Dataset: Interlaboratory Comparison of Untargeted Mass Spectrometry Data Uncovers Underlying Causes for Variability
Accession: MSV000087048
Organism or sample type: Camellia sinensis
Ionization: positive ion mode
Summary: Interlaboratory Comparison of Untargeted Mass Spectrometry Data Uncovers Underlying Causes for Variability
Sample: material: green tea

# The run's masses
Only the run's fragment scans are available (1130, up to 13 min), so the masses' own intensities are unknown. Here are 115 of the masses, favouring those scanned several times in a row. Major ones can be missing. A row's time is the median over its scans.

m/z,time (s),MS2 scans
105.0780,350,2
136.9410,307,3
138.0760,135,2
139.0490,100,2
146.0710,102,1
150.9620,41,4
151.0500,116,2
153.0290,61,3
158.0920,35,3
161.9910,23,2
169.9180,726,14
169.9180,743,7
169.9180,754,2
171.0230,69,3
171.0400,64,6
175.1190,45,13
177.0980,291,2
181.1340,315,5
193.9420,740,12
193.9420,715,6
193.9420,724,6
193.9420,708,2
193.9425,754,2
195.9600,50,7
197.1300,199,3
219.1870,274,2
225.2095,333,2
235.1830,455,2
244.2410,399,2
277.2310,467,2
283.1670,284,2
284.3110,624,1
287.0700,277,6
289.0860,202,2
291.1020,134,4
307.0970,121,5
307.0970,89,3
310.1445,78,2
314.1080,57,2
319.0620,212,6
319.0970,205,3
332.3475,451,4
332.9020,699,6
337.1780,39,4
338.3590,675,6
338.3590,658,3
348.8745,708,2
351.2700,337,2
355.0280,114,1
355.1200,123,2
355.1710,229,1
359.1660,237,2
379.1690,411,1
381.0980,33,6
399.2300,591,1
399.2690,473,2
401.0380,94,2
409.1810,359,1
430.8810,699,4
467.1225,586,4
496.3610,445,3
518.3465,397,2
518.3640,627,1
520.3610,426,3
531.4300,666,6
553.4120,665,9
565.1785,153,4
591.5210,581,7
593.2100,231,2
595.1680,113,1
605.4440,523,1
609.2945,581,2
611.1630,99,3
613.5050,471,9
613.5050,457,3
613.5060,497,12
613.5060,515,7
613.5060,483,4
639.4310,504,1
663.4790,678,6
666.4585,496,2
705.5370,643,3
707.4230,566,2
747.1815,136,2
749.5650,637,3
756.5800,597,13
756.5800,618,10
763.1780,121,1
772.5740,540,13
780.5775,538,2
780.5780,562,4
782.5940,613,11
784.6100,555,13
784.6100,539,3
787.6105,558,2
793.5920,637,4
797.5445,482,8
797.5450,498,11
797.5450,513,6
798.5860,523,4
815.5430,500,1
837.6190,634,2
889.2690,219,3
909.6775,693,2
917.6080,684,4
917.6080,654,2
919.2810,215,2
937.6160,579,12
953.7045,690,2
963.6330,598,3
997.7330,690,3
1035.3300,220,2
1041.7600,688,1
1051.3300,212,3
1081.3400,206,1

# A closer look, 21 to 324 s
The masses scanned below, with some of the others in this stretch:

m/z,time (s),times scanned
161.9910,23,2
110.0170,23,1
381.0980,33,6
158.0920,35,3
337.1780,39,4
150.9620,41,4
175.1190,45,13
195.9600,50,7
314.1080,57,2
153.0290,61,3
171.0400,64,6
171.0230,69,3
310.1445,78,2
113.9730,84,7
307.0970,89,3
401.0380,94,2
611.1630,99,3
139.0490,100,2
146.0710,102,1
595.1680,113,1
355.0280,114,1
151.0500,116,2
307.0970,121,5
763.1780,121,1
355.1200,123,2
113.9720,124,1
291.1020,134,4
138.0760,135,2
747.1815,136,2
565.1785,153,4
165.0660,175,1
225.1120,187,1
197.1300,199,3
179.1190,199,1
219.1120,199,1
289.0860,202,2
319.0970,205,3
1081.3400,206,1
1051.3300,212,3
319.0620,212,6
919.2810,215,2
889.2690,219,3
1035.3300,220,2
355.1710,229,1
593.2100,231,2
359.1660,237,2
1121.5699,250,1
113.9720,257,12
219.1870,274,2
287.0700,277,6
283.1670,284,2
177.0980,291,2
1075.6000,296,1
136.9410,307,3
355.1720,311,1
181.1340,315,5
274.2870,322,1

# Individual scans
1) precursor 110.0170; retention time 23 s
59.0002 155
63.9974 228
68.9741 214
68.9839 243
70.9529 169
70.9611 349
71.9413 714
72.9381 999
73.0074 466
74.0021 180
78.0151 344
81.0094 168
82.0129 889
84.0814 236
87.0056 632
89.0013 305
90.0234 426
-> Likely inorganic or metal-containing ion. A better scan would help confirm this.

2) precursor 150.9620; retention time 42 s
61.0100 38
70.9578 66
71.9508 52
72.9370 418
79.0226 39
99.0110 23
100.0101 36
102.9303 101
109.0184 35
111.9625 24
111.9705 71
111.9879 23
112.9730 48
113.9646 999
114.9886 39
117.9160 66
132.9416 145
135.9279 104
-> Likely inorganic or metal-containing ion.

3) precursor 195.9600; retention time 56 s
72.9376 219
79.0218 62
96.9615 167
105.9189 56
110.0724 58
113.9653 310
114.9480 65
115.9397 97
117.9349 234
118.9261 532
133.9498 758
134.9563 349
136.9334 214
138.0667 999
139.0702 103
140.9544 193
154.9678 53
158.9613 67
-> Likely inorganic or metal-containing ion.

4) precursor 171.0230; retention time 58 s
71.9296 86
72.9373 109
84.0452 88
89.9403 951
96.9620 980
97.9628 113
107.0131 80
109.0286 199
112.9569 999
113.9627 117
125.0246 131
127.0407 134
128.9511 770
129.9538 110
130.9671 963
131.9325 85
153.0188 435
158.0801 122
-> Likely inorganic or metal-containing ion.

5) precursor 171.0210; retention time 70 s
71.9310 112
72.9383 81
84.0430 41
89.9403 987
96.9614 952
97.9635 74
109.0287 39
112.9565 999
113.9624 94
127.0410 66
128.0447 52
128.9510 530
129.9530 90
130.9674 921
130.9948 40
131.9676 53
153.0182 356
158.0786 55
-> Likely inorganic or metal-containing ion.

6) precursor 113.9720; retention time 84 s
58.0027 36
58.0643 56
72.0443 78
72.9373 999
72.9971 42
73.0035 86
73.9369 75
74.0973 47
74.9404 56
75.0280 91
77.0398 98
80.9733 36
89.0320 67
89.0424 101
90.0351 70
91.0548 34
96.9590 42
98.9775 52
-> Likely inorganic or metal-containing ion. A better scan would help confirm this.

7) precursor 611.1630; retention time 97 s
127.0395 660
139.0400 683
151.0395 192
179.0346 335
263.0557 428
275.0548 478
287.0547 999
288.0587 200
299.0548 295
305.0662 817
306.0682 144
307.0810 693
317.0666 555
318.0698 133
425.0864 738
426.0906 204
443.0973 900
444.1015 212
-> Tentative composition C27H31O16+. A better scan would help confirm this.
Annotated peaks:
  127.0395: C6H7O3+
  139.0400: C7H7O3+
  151.0395: C8H7O3+
  179.0346: C9H7O4+
  263.0557: C13H11O6+
  275.0548: C14H11O6+
  287.0547: C15H11O6+
  299.0548: C16H11O6+
  305.0662: C15H13O7+
  307.0810: C15H15O7+
  317.0666: C16H13O7+
  443.0973: C22H19O10+

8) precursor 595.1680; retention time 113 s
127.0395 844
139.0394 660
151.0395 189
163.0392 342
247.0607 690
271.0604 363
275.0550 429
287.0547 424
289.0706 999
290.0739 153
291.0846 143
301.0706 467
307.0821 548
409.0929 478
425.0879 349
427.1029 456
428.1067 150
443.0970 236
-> Tentative composition C27H31O15+. A better scan would help confirm this.
Annotated peaks:
  127.0395: C6H7O3+
  139.0394: C7H7O3+
  151.0395: C8H7O3+
  163.0392: C9H7O3+
  247.0607: C13H11O5+
  271.0604: C15H11O5+
  275.0550: C14H11O6+
  287.0547: C15H11O6+
  289.0706: C15H13O6+
  291.0846: C15H15O6+
  301.0706: C16H13O6+
  307.0821: C15H15O7+
  427.1029: C22H19O9+
  443.0970: C22H19O10+
Structure candidates for C27H31O15 [M]+, most likely first:
  Cyanidin-3-O-rutinoside, CC1OC(OCC2OC(Oc3cc4c(O)cc(O)cc4[o+]c3-c3ccc(O)c(O)c3)C(O)C(O)C2O)C(O)C(O)C1O, p=0.24
  none of these, p=0.76

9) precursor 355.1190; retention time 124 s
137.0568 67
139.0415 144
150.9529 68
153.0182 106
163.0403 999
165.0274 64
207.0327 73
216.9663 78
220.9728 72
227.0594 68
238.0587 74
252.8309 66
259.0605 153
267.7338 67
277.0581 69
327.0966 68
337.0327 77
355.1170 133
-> Tentative composition C20H19O6+. A better scan would help confirm this.
Annotated peaks:
  153.0182: C7H5O4+
  163.0403: C9H7O3+
  259.0605: C14H11O5+
  355.1170: C20H19O6+ (precursor)
Structure candidates for C20H18O6 [M+H]+, most likely first:
  COc1cc(C=CC(=O)CC(=O)C=Cc2ccc(O)c(O)c2)ccc1O, p=0.17
  none of these, p=0.83

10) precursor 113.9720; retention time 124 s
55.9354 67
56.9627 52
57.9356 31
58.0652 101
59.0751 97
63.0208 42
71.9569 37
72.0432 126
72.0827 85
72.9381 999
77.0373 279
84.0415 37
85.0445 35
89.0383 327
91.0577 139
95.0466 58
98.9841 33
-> Likely inorganic or metal-containing ion. A better scan would help confirm this.

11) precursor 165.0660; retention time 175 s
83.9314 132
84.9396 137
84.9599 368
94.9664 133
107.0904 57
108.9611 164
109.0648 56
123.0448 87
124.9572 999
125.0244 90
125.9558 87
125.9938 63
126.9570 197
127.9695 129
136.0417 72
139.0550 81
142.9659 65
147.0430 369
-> Likely inorganic or metal-containing ion. A better scan would help confirm this.

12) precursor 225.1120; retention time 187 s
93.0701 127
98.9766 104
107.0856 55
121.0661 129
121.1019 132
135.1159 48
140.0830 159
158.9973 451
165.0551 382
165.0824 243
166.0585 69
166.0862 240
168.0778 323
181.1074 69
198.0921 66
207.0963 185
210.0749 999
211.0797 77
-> C12H17O4+; most likely C12H16O4 as [M+H]+. No structure assigned.

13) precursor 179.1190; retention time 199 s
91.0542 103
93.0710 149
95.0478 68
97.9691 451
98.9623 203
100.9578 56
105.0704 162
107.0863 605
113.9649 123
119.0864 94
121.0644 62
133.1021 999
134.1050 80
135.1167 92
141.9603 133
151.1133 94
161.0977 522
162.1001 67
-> Composition C10H15N2O+; not identified further.

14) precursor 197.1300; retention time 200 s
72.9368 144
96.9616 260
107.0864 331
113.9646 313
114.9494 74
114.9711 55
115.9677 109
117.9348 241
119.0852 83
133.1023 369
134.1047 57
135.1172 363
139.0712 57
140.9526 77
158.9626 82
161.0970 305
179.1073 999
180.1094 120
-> Tentative composition C10H17N2O2+. Some main peaks are unassigned, so the spectrum may be mixed.

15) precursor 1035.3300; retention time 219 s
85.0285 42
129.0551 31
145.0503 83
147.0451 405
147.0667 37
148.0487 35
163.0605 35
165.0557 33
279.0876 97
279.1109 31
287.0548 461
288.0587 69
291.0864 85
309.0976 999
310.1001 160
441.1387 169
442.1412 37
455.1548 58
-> Tentative composition C48H59O25+.
Annotated peaks:
  85.0285: C4H5O2+
  145.0503: C6H9O4+
  147.0451: C9H7O2+
  279.0876: C14H15O6+
  287.0548: C15H11O6+
  291.0864: C15H15O6+
  309.0976: C15H17O7+
  441.1387: C20H25O11+
  455.1548: C21H27O11+

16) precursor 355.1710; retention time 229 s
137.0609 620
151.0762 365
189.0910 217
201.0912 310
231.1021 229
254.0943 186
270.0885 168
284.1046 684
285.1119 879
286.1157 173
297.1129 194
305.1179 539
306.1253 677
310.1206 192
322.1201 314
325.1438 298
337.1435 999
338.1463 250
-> Probably not a sample metabolite as such: calcium adduct ion, CaC16H31N2O2S+.

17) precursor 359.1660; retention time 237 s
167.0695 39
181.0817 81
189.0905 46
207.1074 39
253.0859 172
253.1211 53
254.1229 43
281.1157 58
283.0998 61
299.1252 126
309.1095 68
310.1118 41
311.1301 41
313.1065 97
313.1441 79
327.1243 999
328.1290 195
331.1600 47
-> Likely metal adduct ion.

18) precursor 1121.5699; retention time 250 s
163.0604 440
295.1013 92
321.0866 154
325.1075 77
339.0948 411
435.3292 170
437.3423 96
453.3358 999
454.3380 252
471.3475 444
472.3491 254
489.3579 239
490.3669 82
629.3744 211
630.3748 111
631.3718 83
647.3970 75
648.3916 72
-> Tentative composition C54H89O24+. Likely class: Prenol lipids.
Annotated peaks:
  163.0604: C6H11O5+
  295.1013: C11H19O9+
  325.1075: C19H17O5+
  339.0948: C12H19O11+
  437.3423: C30H45O2+
  453.3358: C30H45O3+
  471.3475: C30H47O4+
  489.3579: C30H49O5+
  631.3718: C32H55O12+
  647.3970: C33H59O12+

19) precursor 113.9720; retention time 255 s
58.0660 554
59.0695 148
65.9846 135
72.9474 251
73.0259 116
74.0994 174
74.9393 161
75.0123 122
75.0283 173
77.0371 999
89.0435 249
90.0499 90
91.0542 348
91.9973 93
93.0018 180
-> Likely inorganic or metal-containing ion. A better scan would help confirm this.

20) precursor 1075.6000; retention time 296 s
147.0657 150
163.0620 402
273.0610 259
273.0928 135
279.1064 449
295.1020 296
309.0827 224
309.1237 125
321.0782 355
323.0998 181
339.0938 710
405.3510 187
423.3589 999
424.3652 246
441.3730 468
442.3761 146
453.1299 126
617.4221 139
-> Tentative composition C54H91O21+.
Annotated peaks:
  147.0657: C6H11O4+
  273.0610: C11H13O8+
  273.0928: C19H13O2+
  279.1064: C11H19O8+
  295.1020: C11H19O9+
  309.0827: C11H17O10+
  321.0782: C19H13O5+
  323.0998: C12H19O10+
  339.0938: C12H19O11+
  405.3510: C30H45+
  423.3589: C30H47O+
  441.3730: C30H49O2+
  617.4221: C33H61O10+

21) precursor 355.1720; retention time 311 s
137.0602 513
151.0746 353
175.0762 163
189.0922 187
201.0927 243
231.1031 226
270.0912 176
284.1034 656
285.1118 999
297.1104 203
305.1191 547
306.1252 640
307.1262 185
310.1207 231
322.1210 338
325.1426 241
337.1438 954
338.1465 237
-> Probably not a sample metabolite as such: calcium adduct ion, CaC16H31N2O2S+.

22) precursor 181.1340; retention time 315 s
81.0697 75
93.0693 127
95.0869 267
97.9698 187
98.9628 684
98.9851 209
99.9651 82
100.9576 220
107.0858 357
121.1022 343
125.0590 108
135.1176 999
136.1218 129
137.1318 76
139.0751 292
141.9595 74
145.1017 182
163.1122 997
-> Tentative composition C10H17N2O+. Another ion of the same compound would help confirm this.

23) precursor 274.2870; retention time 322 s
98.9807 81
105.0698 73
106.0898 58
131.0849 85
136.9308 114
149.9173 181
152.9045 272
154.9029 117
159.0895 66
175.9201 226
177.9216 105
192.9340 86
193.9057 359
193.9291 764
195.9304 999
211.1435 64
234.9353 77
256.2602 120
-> Likely inorganic or metal-containing ion.

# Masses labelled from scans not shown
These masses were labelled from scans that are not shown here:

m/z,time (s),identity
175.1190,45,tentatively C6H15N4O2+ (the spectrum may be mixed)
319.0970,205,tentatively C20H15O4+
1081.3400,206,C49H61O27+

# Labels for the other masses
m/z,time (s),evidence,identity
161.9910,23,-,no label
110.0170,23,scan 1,probably an inorganic or metal-containing ion
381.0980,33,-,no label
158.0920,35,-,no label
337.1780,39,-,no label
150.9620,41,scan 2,probably an inorganic or metal-containing ion
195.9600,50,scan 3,probably an inorganic or metal-containing ion
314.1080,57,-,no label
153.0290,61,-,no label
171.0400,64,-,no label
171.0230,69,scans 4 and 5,probably an inorganic or metal-containing ion
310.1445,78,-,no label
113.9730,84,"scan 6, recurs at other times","probably an inorganic or metal-containing ion (perhaps background, or a peak's tail)"
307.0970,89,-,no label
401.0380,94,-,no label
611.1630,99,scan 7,tentatively C27H31O16+
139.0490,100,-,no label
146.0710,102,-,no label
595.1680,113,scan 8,tentatively C27H31O15+
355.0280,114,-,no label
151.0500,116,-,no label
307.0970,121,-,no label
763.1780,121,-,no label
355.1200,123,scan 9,tentatively C20H19O6+
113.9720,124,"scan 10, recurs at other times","probably an inorganic or metal-containing ion (perhaps background, or a peak's tail)"
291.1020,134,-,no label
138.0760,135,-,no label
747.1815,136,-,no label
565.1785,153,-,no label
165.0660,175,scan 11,probably an inorganic or metal-containing ion
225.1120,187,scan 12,probably C12H16O4 [M+H]+
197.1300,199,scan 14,tentatively C10H17N2O2+ (the spectrum may be mixed)
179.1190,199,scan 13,probably C10H15N2O+
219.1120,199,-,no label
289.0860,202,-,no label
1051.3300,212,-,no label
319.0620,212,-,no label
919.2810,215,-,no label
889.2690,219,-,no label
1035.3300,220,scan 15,tentatively C48H59O25+
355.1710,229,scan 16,probably a calcium adduct ion
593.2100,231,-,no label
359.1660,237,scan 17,probably a metal adduct ion
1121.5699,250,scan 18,tentatively C54H89O24+
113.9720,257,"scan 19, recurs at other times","probably an inorganic or metal-containing ion (perhaps background, or a peak's tail)"
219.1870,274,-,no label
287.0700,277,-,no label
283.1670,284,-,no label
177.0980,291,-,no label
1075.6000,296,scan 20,tentatively C54H91O21+
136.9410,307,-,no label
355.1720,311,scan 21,probably a calcium adduct ion
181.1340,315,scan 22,tentatively C10H17N2O+
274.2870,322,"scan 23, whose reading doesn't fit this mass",no label